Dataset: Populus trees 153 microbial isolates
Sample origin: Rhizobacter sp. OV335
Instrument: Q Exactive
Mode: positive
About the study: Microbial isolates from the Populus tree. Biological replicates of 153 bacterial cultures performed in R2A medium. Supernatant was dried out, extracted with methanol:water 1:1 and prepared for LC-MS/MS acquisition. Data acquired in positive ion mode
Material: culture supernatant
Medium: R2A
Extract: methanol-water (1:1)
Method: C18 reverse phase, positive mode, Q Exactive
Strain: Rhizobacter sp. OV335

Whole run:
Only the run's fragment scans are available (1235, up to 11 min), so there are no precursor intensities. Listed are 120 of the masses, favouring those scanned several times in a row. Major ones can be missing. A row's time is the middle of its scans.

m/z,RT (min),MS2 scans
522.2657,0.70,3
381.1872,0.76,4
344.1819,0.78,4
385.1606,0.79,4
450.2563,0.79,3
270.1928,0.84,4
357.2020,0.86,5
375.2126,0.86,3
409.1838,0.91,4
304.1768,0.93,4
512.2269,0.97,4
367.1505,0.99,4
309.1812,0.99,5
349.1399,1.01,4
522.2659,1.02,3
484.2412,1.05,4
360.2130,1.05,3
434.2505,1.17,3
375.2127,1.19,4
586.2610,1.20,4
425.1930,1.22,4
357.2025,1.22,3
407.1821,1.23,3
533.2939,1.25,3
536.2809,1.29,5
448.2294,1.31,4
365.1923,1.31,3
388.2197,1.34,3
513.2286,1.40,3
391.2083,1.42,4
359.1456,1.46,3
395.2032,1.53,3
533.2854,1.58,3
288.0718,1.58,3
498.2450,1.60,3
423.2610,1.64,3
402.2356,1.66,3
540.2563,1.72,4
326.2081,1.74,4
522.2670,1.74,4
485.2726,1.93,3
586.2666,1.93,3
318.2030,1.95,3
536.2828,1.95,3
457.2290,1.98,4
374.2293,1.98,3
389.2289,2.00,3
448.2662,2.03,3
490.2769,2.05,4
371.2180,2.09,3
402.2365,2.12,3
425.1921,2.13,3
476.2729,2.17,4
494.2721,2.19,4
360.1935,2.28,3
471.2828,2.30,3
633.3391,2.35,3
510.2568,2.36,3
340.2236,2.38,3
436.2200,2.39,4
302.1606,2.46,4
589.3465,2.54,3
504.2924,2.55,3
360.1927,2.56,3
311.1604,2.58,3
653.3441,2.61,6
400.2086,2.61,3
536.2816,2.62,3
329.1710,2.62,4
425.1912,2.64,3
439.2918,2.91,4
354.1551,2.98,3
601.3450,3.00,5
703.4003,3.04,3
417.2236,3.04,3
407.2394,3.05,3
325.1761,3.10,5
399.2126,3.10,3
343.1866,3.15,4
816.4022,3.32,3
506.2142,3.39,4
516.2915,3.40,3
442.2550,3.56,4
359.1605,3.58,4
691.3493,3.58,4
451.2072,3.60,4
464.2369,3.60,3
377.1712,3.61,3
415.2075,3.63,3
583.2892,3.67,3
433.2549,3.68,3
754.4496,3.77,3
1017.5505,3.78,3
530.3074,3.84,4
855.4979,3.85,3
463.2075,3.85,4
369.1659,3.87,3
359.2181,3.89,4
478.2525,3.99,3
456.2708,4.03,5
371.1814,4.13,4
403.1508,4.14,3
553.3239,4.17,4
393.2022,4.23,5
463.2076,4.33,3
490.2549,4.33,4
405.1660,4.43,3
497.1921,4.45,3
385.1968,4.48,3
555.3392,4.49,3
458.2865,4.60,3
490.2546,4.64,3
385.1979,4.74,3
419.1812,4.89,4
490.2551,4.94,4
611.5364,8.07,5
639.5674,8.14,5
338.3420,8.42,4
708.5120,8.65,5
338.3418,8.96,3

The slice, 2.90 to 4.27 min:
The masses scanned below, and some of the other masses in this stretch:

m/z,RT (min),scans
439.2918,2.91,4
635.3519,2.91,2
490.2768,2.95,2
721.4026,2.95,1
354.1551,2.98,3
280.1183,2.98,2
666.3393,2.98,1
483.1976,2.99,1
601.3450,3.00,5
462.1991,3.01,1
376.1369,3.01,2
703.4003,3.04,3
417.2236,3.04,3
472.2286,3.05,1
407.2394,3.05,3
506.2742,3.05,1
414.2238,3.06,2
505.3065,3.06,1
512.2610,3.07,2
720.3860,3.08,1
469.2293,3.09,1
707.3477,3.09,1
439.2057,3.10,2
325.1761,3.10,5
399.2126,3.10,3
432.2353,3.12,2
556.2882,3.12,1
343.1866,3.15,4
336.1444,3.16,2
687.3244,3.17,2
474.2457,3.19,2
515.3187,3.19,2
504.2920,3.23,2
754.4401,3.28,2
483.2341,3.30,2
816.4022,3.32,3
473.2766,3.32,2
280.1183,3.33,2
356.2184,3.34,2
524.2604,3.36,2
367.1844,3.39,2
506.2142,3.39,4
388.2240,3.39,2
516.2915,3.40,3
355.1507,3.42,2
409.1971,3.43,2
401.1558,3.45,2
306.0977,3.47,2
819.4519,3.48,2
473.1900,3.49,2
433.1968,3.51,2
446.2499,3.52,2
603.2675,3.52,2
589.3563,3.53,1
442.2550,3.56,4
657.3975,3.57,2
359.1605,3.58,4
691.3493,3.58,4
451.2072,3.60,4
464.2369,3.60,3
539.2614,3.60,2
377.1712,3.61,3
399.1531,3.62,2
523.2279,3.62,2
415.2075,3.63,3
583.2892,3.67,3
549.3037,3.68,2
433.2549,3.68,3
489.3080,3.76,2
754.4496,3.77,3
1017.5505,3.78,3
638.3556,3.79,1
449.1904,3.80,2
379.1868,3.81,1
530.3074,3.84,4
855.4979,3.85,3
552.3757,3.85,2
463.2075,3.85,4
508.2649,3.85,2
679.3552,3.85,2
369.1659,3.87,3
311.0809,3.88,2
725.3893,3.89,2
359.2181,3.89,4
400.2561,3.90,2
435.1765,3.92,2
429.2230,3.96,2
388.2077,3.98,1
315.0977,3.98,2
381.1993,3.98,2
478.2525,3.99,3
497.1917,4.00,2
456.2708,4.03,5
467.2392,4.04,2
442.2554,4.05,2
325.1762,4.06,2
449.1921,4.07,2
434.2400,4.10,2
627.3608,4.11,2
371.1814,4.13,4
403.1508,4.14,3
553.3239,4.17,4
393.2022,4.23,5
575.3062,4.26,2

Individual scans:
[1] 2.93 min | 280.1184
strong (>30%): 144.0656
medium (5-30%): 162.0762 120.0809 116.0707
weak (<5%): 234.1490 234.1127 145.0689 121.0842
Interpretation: Ion formula C14H18NO5+; adduct and structure open. Likely class: Carboxylic acids and derivatives.
Peak assignments: 162.0762 = C6H12NO4+ | 144.0656 = C6H10NO3+ | 116.0707 = C5H10NO2+

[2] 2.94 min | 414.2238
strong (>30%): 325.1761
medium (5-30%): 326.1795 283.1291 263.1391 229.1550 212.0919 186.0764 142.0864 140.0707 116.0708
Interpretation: Likely formula C19H31N3O7 ([M+H]+, ion C19H32N3O7+).
Peak assignments: 325.1761 = C16H25N2O5+ (C3H7NO2 lost) | 283.1291 = C13H19N2O5+ | 263.1391 = C14H19N2O3+ | 229.1550 = C11H21N2O3+ | 212.0919 = C10H14NO4+ | 186.0764 = C8H12NO4+ | 142.0864 = C7H12NO2+ | 140.0707 = C7H10NO2+ | 116.0708 = C5H10NO2+

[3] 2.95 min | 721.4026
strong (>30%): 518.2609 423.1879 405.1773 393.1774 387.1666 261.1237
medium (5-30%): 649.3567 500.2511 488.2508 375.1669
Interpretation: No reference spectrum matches. No confident formula.

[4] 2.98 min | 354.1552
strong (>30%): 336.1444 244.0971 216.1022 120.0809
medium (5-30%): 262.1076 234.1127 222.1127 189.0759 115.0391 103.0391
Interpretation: Likely formula C17H23NO7 ([M+H]+, ion C17H24NO7+).
Peak assignments: 336.1444 = C17H22NO6+ (H2O lost) | 262.1076 = C14H16NO4+ (C3H8O3 lost) | 244.0971 = C14H14NO3+ | 234.1127 = C13H16NO3+ | 222.1127 = C12H16NO3+ | 216.1022 = C13H14NO2+ | 189.0759 = C8H13O5+ | 115.0391 = C5H7O3+ | 103.0391 = C4H7O3+

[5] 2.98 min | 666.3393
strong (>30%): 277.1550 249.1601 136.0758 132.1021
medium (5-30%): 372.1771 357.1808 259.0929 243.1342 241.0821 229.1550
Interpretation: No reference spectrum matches. Formula candidates: C36H48N3O9+, score 0.14. By mass alone: 136.0758 C8H10NO+, 132.1021 C6H14NO2+.

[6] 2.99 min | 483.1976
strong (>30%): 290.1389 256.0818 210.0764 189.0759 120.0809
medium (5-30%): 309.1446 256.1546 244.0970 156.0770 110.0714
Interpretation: Best ion formula, uncertain: C22H31N2O10+. This ion alone may not settle the call.
Peak assignments: 309.1446 = C15H21N2O5+ | 290.1389 = C16H20NO4+ | 256.1546 = C13H22NO4+ | 256.0818 = C11H14NO6+ | 244.0970 = C14H14NO3+ | 210.0764 = C10H12NO4+ | 189.0759 = C8H13O5+

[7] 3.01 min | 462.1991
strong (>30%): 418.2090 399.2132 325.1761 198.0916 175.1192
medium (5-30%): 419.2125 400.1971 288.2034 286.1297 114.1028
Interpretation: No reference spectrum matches. No confident formula. Precursor loses CO2 to 418.2090. By mass alone: 114.1028 C5H12N3+.

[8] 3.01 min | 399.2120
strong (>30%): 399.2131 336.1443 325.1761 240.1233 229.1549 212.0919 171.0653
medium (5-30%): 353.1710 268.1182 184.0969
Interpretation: Best ion formula, uncertain: C19H31N2O7+.
Peak assignments: 399.2131 = C19H31N2O7+ (precursor) | 353.1710 = C17H25N2O6+ (C2H6O lost) | 336.1443 = C17H22NO6+ | 325.1761 = C16H25N2O5+ (C3H6O2 lost) | 268.1182 = C13H18NO5+ | 240.1233 = C12H18NO4+ | 229.1549 = C11H21N2O3+ | 212.0919 = C10H14NO4+ | 184.0969 = C9H14NO3+ | 171.0653 = C8H11O4+

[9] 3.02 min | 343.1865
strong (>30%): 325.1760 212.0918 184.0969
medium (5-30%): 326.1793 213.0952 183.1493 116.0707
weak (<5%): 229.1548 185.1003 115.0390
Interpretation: Ion formula C16H27N2O6+; adduct and structure open.
Peak assignments: 325.1760 = C16H25N2O5+ (H2O lost) | 229.1548 = C11H21N2O3+ | 212.0918 = C10H14NO4+ | 184.0969 = C9H14NO3+ | 183.1493 = C10H19N2O+ | 116.0707 = C5H10NO2+ | 115.0390 = C5H7O3+

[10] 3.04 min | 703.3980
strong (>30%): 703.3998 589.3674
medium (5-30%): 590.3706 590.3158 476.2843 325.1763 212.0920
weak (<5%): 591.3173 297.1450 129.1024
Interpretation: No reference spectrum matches. No confident formula.

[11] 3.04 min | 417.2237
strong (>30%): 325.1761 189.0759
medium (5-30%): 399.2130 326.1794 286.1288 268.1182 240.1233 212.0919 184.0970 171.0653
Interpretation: Likely formula C19H32N2O8 ([M+H]+, ion C19H33N2O8+). Likely class: Carboxylic acids and derivatives.
Peak assignments: 399.2130 = C19H31N2O7+ (H2O lost) | 325.1761 = C16H25N2O5+ (C3H8O3 lost) | 286.1288 = C13H20NO6+ | 268.1182 = C13H18NO5+ | 240.1233 = C12H18NO4+ | 212.0919 = C10H14NO4+ | 189.0759 = C8H13O5+ | 184.0970 = C9H14NO3+ | 171.0653 = C8H11O4+

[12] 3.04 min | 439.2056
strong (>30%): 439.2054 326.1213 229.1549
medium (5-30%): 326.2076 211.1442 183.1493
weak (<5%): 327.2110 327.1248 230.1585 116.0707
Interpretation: Comes out with scan 11, and the two masses fit one molecule, C19H32N2O8, as [M+H]+ there and [M+Na]+ here. Without that clue: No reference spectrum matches. Formula candidates: C25H31N2O3S+, score 0.81. If right, neutral C25H30N2O3S, [M+H]+. Assuming C25H31N2O3S+: assigned ions: 326.1213 C19H20NO2S+, 229.1549 C11H21N2O3+, 211.1442 C11H19N2O2+, 183.1493 C10H19N2O+.

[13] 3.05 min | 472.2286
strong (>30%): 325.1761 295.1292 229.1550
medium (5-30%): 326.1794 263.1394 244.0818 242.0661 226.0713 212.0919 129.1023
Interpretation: Likely formula C21H33N3O9 ([M+H]+, ion C21H34N3O9+).
Peak assignments: 325.1761 = C16H25N2O5+ | 295.1292 = C14H19N2O5+ | 263.1394 = C14H19N2O3+ | 244.0818 = C10H14NO6+ | 242.0661 = C10H12NO6+ | 229.1550 = C11H21N2O3+ | 226.0713 = C10H12NO5+ | 212.0919 = C10H14NO4+

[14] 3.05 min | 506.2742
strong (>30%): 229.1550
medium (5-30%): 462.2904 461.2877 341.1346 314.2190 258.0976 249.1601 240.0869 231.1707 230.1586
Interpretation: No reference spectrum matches. No confident formula.

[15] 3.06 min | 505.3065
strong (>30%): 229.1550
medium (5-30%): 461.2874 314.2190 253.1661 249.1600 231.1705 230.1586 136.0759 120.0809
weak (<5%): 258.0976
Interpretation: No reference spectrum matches. No confident formula. By mass alone: 136.0759 C8H10NO+.

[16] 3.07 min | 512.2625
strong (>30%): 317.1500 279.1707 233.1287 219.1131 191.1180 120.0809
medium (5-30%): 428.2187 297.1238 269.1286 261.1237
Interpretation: Likely formula C24H37N3O9 ([M+H]+, ion C24H38N3O9+).
Peak assignments: 428.2187 = C23H30N3O5+ | 317.1500 = C17H21N2O4+ | 279.1707 = C15H23N2O3+ | 269.1286 = C16H17N2O2+ | 261.1237 = C14H17N2O3+ | 233.1287 = C13H17N2O2+ | 219.1131 = C12H15N2O2+ | 191.1180 = C11H15N2O+

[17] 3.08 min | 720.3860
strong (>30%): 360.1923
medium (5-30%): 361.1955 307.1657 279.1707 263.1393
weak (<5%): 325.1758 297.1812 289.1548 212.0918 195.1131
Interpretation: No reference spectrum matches. Formula candidates: C40H54N3O9+, score 0.10.

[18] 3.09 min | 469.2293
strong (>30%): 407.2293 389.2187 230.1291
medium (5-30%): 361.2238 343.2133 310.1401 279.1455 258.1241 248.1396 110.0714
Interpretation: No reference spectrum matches. Formula candidates: C21H33N4O8+, score 0.30. By mass alone: 110.0714 C5H8N3+.

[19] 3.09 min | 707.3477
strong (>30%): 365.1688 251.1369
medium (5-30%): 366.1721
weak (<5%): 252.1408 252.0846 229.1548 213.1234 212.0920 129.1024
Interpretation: Best ion formula, uncertain: C32H52N4NaO12+.
Peak assignments: 365.1688 = C16H26N2NaO6+ | 251.1369 = C11H20N2NaO3+

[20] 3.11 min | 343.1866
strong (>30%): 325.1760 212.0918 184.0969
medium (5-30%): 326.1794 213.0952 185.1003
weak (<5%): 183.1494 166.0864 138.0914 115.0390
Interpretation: Ion formula C16H27N2O6+; adduct and structure open.
Peak assignments: 325.1760 = C16H25N2O5+ (H2O lost) | 212.0918 = C10H14NO4+ | 184.0969 = C9H14NO3+ | 183.1494 = C10H19N2O+ | 115.0390 = C5H7O3+

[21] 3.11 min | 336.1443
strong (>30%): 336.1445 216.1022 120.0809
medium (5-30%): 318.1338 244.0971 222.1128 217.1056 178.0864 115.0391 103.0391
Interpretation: Ion formula C17H22NO6+; adduct and structure open.
Peak assignments: 336.1445 = C17H22NO6+ (precursor) | 318.1338 = C17H20NO5+ (H2O lost) | 244.0971 = C14H14NO3+ (C3H8O3 lost) | 222.1128 = C12H16NO3+ | 216.1022 = C13H14NO2+ | 178.0864 = C10H12NO2+ | 115.0391 = C5H7O3+ | 103.0391 = C4H7O3+

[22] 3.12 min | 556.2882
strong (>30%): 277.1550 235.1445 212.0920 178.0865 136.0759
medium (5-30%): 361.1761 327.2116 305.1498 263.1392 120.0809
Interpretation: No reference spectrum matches. No confident formula. By mass alone: 136.0759 C8H10NO+.

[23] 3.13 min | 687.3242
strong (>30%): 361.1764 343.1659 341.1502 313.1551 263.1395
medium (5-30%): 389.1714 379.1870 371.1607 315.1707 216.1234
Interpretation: Likely formula C34H46N4O11 ([M+H]+, ion C34H47N4O11+).
Peak assignments: 389.1714 = C20H25N2O6+ | 379.1870 = C19H27N2O6+ | 371.1607 = C20H23N2O5+ | 361.1764 = C19H25N2O5+ | 343.1659 = C19H23N2O4+ | 341.1502 = C19H21N2O4+ | 315.1707 = C18H23N2O3+ | 313.1551 = C18H21N2O3+ | 263.1395 = C14H19N2O3+ | 216.1234 = C10H18NO4+

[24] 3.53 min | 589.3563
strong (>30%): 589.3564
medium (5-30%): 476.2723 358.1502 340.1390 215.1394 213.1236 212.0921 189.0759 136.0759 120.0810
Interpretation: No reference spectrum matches. No confident formula. By mass alone: 136.0759 C8H10NO+.

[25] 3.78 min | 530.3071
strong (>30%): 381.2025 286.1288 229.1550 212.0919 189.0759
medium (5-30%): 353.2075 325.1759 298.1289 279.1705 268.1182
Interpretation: Likely formula C25H43N3O9 ([M+H]+, ion C25H44N3O9+).
Peak assignments: 381.2025 = C19H29N2O6+ | 353.2075 = C18H29N2O5+ | 325.1759 = C16H25N2O5+ | 298.1289 = C14H20NO6+ | 286.1288 = C13H20NO6+ | 279.1705 = C15H23N2O3+ | 268.1182 = C13H18NO5+ | 229.1550 = C11H21N2O3+ | 212.0919 = C10H14NO4+ | 189.0759 = C8H13O5+

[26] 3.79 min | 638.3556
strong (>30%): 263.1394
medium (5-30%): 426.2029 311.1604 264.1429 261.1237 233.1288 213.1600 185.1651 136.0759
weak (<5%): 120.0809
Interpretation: Likely formula C34H47N5O7 ([M+H]+, ion C34H48N5O7+).
Peak assignments: 426.2029 = C23H28N3O5+ | 311.1604 = C15H23N2O5+ | 263.1394 = C14H19N2O3+ | 261.1237 = C14H17N2O3+ | 233.1288 = C13H17N2O2+ | 213.1600 = C11H21N2O2+ | 185.1651 = C10H21N2O+ | 136.0759 = C8H10NO+

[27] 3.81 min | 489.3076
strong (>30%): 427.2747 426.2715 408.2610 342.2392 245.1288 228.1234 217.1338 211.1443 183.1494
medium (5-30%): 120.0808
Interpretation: Likely formula C26H40N4O5 ([M+H]+, ion C26H41N4O5+). Likely class: Polypeptides.
Peak assignments: 408.2610 = C22H36N2O5+• | 342.2392 = C17H32N3O4+ | 245.1288 = C14H17N2O2+ | 228.1234 = C11H18NO4+ | 217.1338 = C13H17N2O+ | 211.1443 = C11H19N2O2+ | 183.1494 = C10H19N2O+

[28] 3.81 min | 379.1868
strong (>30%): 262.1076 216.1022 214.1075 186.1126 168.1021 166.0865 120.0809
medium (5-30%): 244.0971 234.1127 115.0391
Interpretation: Likely formula C19H26N2O6 ([M+H]+, ion C19H27N2O6+).
Peak assignments: 262.1076 = C14H16NO4+ | 244.0971 = C14H14NO3+ | 234.1127 = C13H16NO3+ | 216.1022 = C13H14NO2+ | 214.1075 = C10H16NO4+ | 186.1126 = C9H16NO3+ | 168.1021 = C9H14NO2+ | 166.0865 = C9H12NO2+ | 115.0391 = C5H7O3+

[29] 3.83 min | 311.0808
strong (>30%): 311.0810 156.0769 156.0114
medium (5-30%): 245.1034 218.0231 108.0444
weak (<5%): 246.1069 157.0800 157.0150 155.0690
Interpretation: [M+H]+ of Sulfadimethoxine (C12H14N4O4S); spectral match. COc1cc(NS(=O)(=O)c2ccc(N)cc2)nc(OC)n1.
Peak assignments: 311.0810 = C12H15N4O4S+ (precursor) | 245.1034 = C12H13N4O2+ (H2O2S lost) | 218.0231 = C6H8N3O4S+ (C6H7N lost) | 156.0769 = C6H10N3O2+ | 156.0114 = C6H6NO2S+ | 108.0444 = C6H6NO+

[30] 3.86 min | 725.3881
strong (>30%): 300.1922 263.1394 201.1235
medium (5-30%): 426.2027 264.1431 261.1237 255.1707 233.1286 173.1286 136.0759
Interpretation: Likely formula C37H52N6O9 ([M+H]+, ion C37H53N6O9+). Likely class: Carboxylic acids and derivatives.
Chance of each structure for C37H52N6O9 [M+H]+: 10% CC(C)CC(NC(=O)C(N)CO)C(=O)NC(C(=O)NC(Cc1ccc(O)cc1)C(=O)N1CCCC1C(=O)NC(Cc1ccccc1)C(=O)O)C(C)C (in silico) | 90% none of these
Peak assignments: 426.2027 = C23H28N3O5+ | 300.1922 = C14H26N3O4+ | 263.1394 = C14H19N2O3+ | 261.1237 = C14H17N2O3+ | 255.1707 = C13H23N2O3+ | 233.1286 = C13H17N2O2+ | 201.1235 = C9H17N2O3+ | 173.1286 = C8H17N2O2+ | 136.0759 = C8H10NO+

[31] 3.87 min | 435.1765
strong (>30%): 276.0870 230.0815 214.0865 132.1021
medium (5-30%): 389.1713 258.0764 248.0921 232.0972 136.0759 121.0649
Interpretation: Likely formula C21H26N2O8 ([M+H]+, ion C21H27N2O8+).
Peak assignments: 389.1713 = C20H25N2O6+ (CH2O2 lost) | 276.0870 = C14H14NO5+ | 258.0764 = C14H12NO4+ | 248.0921 = C13H14NO4+ | 232.0972 = C13H14NO3+ | 230.0815 = C13H12NO3+ | 214.0865 = C13H12NO2+ | 136.0759 = C8H10NO+ | 132.1021 = C6H14NO2+ | 121.0649 = C8H9O+

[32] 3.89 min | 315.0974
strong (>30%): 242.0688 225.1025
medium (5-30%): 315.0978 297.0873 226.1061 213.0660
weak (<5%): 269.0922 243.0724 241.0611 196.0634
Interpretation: Likely formula C16H14N2O5 ([M+H]+, ion C16H15N2O5+).
Peak assignments: 315.0978 = C16H15N2O5+ (precursor) | 297.0873 = C16H13N2O4+ (H2O lost) | 242.0688 = C13H10N2O3+• | 225.1025 = C14H13N2O+ (C2H2O4 lost) | 213.0660 = C12H9N2O2+

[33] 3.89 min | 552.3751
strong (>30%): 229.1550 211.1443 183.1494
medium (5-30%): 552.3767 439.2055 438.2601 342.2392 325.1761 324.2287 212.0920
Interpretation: Likely formula C28H49N5O6 ([M+H]+, ion C28H50N5O6+).
Chance of each structure for C28H49N5O6 [M+H]+: 10% CCC(C)C(N)C(=O)N1CCCC1C(=O)NC(C(=O)N1CCCC1C(=O)NC(C(=O)O)C(C)CC)C(C)CC (in silico) | 4% CC(C)CC(NC(=O)C(CC(C)C)NC(=O)C1CCCN1C(=O)C(CC(C)C)NC(=O)C1CCCN1)C(=O)O | 86% none of these
Peak assignments: 552.3767 = C28H50N5O6+ (precursor) | 438.2601 = C22H36N3O6+ | 342.2392 = C17H32N3O4+ | 325.1761 = C16H25N2O5+ | 324.2287 = C17H30N3O3+ | 229.1550 = C11H21N2O3+ | 212.0920 = C10H14NO4+ | 211.1443 = C11H19N2O2+ | 183.1494 = C10H19N2O+

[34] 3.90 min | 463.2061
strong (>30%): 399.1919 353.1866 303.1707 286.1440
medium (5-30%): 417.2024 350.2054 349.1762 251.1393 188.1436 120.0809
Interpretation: Likely formula C23H30N2O8 ([M+H]+, ion C23H31N2O8+).
Peak assignments: 417.2024 = C22H29N2O6+ (CH2O2 lost) | 399.1919 = C22H27N2O5+ (CH2O2 + H2O lost) | 353.1866 = C21H25N2O3+ | 349.1762 = C18H25N2O5+ | 303.1707 = C17H23N2O3+ | 286.1440 = C17H20NO3+ | 251.1393 = C13H19N2O3+ | 188.1436 = C13H18N+

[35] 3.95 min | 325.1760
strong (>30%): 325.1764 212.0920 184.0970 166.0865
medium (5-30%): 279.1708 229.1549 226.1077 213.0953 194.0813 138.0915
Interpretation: Best ion formula, uncertain: C16H25N2O5+.
Peak assignments: 325.1764 = C16H25N2O5+ (precursor) | 279.1708 = C15H23N2O3+ (CH2O2 lost) | 229.1549 = C11H21N2O3+ (C5H4O2 lost) | 226.1077 = C11H16NO4+ (C5H9NO lost) | 212.0920 = C10H14NO4+ | 194.0813 = C10H12NO3+ | 184.0970 = C9H14NO3+ | 166.0865 = C9H12NO2+ | 138.0915 = C8H12NO+

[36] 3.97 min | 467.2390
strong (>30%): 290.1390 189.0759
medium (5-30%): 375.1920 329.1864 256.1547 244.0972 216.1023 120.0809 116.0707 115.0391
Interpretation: Likely formula C23H34N2O8 ([M+H]+, ion C23H35N2O8+).
Peak assignments: 375.1920 = C20H27N2O5+ (C3H8O3 lost) | 329.1864 = C19H25N2O3+ | 290.1390 = C16H20NO4+ | 256.1547 = C13H22NO4+ | 244.0972 = C14H14NO3+ | 216.1023 = C13H14NO2+ | 189.0759 = C8H13O5+ | 116.0707 = C5H10NO2+ | 115.0391 = C5H7O3+

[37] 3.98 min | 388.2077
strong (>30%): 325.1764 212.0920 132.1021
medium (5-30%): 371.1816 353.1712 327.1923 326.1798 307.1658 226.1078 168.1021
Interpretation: Likely formula C17H26N2O7 ([M+NH4]+, ion C17H30N3O7+). Likely class: Carboxylic acids and derivatives.
Peak assignments: 371.1816 = C17H27N2O7+ (NH3 lost) | 353.1712 = C17H25N2O6+ (H2O + NH3 lost) | 327.1923 = C16H27N2O5+ (CH3NO2 lost) | 325.1764 = C16H25N2O5+ (CH5NO2 lost) | 307.1658 = C16H23N2O4+ | 226.1078 = C11H16NO4+ | 212.0920 = C10H14NO4+ | 168.1021 = C9H14NO2+ | 132.1021 = C6H14NO2+

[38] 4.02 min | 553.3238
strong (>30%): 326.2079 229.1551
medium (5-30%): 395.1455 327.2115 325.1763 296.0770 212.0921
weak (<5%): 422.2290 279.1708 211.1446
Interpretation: Likely formula C27H44N4O8 ([M+H]+, ion C27H45N4O8+). Likely class: Polypeptides.
Peak assignments: 422.2290 = C21H32N3O6+ | 395.1455 = C18H23N2O8+ | 326.2079 = C16H28N3O4+ | 325.1763 = C16H25N2O5+ | 296.0770 = C13H14NO7+ | 279.1708 = C15H23N2O3+ | 229.1551 = C11H21N2O3+ | 212.0921 = C10H14NO4+ | 211.1446 = C11H19N2O2+

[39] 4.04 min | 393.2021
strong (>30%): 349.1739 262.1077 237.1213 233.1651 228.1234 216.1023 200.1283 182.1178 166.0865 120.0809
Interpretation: Likely formula C20H28N2O6 ([M+H]+, ion C20H29N2O6+).
Peak assignments: 262.1077 = C14H16NO4+ | 233.1651 = C14H21N2O+ | 228.1234 = C11H18NO4+ | 216.1023 = C13H14NO2+ | 200.1283 = C10H18NO3+ | 182.1178 = C10H16NO2+ | 166.0865 = C9H12NO2+

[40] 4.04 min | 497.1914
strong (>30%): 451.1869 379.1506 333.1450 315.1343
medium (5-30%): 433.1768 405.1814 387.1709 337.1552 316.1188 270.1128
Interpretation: Likely formula C26H28N2O8 ([M+H]+, ion C26H29N2O8+).
Peak assignments: 451.1869 = C25H27N2O6+ (CH2O2 lost) | 433.1768 = C25H25N2O5+ (CH2O2 + H2O lost) | 405.1814 = C24H25N2O4+ (C2H4O4 lost) | 387.1709 = C24H23N2O3+ | 379.1506 = C18H23N2O7+ | 337.1552 = C20H21N2O3+ | 333.1450 = C17H21N2O5+ | 316.1188 = C17H18NO5+ | 315.1343 = C17H19N2O4+ | 270.1128 = C16H16NO3+

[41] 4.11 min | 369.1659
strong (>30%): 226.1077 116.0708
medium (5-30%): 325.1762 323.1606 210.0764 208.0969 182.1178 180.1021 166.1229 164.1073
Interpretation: Likely formula C17H24N2O7 ([M+H]+, ion C17H25N2O7+). Likely class: Carboxylic acids and derivatives.
Peak assignments: 325.1762 = C16H25N2O5+ (CO2 lost) | 323.1606 = C16H23N2O5+ (CH2O2 lost) | 226.1077 = C11H16NO4+ | 210.0764 = C10H12NO4+ | 208.0969 = C11H14NO3+ | 182.1178 = C10H16NO2+ | 180.1021 = C10H14NO2+ | 166.1229 = C10H16NO+ | 164.1073 = C10H14NO+ | 116.0708 = C5H10NO2+

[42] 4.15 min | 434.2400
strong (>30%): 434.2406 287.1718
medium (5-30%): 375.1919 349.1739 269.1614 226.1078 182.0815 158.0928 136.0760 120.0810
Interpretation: Likely formula C21H31N5O5 ([M+H]+, ion C21H32N5O5+). Likely class: Carboxylic acids and derivatives.
Peak assignments: 434.2406 = C21H32N5O5+ (precursor) | 375.1919 = C20H27N2O5+ (CH5N3 lost) | 349.1739 = C16H23N5O4+• | 287.1718 = C12H23N4O4+ | 269.1614 = C12H21N4O3+ | 226.1078 = C11H16NO4+ | 182.0815 = C9H12NO3+ | 158.0928 = C6H12N3O2+ | 136.0760 = C8H10NO+

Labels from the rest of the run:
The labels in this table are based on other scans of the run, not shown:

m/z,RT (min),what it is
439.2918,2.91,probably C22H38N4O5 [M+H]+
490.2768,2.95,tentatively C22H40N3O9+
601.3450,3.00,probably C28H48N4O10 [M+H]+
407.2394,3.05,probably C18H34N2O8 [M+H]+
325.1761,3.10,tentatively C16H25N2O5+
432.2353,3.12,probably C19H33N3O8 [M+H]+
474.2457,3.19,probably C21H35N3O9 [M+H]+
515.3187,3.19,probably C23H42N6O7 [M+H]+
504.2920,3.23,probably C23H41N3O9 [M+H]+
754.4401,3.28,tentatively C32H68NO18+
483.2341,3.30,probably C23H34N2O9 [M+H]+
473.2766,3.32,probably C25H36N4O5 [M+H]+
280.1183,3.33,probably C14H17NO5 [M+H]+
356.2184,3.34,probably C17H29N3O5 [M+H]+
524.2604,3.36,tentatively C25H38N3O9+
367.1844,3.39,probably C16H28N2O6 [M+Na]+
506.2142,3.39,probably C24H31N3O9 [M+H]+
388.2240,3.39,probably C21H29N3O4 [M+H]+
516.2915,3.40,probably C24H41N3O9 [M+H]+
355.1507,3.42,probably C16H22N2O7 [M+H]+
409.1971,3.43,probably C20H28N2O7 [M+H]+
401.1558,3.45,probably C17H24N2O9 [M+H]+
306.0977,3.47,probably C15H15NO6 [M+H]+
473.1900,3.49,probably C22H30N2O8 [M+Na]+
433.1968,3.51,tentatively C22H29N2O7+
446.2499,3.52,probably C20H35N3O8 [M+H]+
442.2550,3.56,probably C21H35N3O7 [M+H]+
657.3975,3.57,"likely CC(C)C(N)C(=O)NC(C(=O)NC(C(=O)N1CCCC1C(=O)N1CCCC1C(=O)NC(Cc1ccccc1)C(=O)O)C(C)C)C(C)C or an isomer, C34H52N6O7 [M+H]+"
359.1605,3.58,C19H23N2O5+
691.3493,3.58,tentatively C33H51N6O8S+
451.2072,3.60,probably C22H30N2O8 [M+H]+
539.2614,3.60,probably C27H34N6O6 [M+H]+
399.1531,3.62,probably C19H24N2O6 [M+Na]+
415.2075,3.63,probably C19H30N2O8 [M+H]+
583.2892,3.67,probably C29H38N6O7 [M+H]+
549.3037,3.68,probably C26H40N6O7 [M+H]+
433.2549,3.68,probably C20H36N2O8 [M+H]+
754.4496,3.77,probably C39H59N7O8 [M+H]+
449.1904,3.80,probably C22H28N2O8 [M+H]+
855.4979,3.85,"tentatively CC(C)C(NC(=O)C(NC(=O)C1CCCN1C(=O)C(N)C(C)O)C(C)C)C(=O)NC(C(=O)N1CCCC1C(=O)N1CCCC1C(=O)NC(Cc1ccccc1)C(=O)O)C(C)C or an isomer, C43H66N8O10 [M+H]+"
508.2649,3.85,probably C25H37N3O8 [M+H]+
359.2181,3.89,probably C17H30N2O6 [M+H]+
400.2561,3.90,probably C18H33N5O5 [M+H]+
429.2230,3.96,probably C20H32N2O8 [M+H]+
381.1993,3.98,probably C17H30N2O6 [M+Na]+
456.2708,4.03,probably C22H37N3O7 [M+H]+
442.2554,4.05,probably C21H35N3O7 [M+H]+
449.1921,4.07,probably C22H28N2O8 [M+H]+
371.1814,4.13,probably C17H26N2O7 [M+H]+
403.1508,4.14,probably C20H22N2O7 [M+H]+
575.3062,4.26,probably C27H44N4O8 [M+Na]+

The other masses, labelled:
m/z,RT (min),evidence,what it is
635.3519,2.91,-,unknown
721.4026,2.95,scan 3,unknown
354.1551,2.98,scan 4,probably C17H23NO7 [M+H]+
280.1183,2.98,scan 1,C14H18NO5+
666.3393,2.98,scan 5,unknown
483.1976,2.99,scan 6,tentatively C22H31N2O10+
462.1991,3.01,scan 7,unknown
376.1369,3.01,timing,probably [M+Na]+ of the molecule that gives 354.1551 (C17H23NO7)
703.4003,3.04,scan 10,unknown
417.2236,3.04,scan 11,probably C19H32N2O8 [M+H]+
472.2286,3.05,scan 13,probably C21H33N3O9 [M+H]+
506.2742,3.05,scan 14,unknown
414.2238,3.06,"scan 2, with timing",probably [M+H-H2O]+ of the molecule that gives 432.2353 (C19H33N3O8)
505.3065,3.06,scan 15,unknown
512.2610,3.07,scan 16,probably C24H37N3O9 [M+H]+
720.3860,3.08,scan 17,unknown
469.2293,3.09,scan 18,unknown
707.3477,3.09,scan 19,tentatively C32H52N4NaO12+
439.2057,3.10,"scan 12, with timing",probably [M+Na]+ of the molecule that gives 417.2236 (C19H32N2O8)
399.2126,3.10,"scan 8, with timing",probably [M+H-H2O]+ of the molecule that gives 417.2236 (C19H32N2O8)
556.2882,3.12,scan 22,unknown
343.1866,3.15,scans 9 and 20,C16H27N2O6+
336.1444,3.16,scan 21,C17H22NO6+
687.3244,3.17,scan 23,probably C34H46N4O11 [M+H]+
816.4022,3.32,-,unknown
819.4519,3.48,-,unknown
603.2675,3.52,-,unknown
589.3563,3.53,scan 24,unknown
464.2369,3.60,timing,probably [M+Na]+ of the molecule that gives 442.2550 (C21H35N3O7)
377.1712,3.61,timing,probably [M+H]+ of the molecule that gives 399.1531 (C19H24N2O6)
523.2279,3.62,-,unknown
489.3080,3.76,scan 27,probably C26H40N4O5 [M+H]+
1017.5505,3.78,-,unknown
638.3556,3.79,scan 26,probably C34H47N5O7 [M+H]+
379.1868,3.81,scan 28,probably C19H26N2O6 [M+H]+
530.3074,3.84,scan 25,probably C25H43N3O9 [M+H]+
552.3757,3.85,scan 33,probably C28H49N5O6 [M+H]+
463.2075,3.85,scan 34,probably C23H30N2O8 [M+H]+
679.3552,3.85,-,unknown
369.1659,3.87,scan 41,probably C17H24N2O7 [M+H]+
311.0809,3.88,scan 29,"putatively Sulfadimethoxine, C12H14N4O4S [M+H]+, often an added standard"
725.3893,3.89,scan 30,probably C37H52N6O9 [M+H]+
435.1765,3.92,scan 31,probably C21H26N2O8 [M+H]+
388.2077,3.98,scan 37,probably C17H26N2O7 [M+NH4]+
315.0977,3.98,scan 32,probably C16H14N2O5 [M+H]+
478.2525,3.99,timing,probably [M+Na]+ of the molecule that gives 456.2708 (C22H37N3O7)
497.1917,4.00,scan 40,probably C26H28N2O8 [M+H]+
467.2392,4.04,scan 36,probably C23H34N2O8 [M+H]+
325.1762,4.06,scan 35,tentatively C16H25N2O5+
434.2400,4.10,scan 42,probably C21H31N5O5 [M+H]+
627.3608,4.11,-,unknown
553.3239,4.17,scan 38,probably C27H44N4O8 [M+H]+
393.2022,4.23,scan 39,probably C20H28N2O6 [M+H]+

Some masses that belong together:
- At 2.98 min, 2 masses probably come from one molecule, C17H23NO7: 354.1551 [M+H]+ and 376.1369 [M+Na]+.
- At 3.04 min, 3 masses probably come from one molecule, C19H32N2O8: 417.2236 [M+H]+, 439.2057 [M+Na]+ and 399.2126 [M+H-H2O]+.
- At 3.12 min, 2 masses probably come from one molecule, C19H33N3O8: 432.2353 [M+H]+ and 414.2238 [M+H-H2O]+.
- At 3.56 min, 2 masses probably come from one molecule, C21H35N3O7: 442.2550 [M+H]+ and 464.2369 [M+Na]+.
- At 3.62 min, 2 masses probably come from one molecule, C19H24N2O6: 399.1531 [M+Na]+ and 377.1712 [M+H]+.
- At 4.03 min, 2 masses probably come from one molecule, C22H37N3O7: 456.2708 [M+H]+ and 478.2525 [M+Na]+.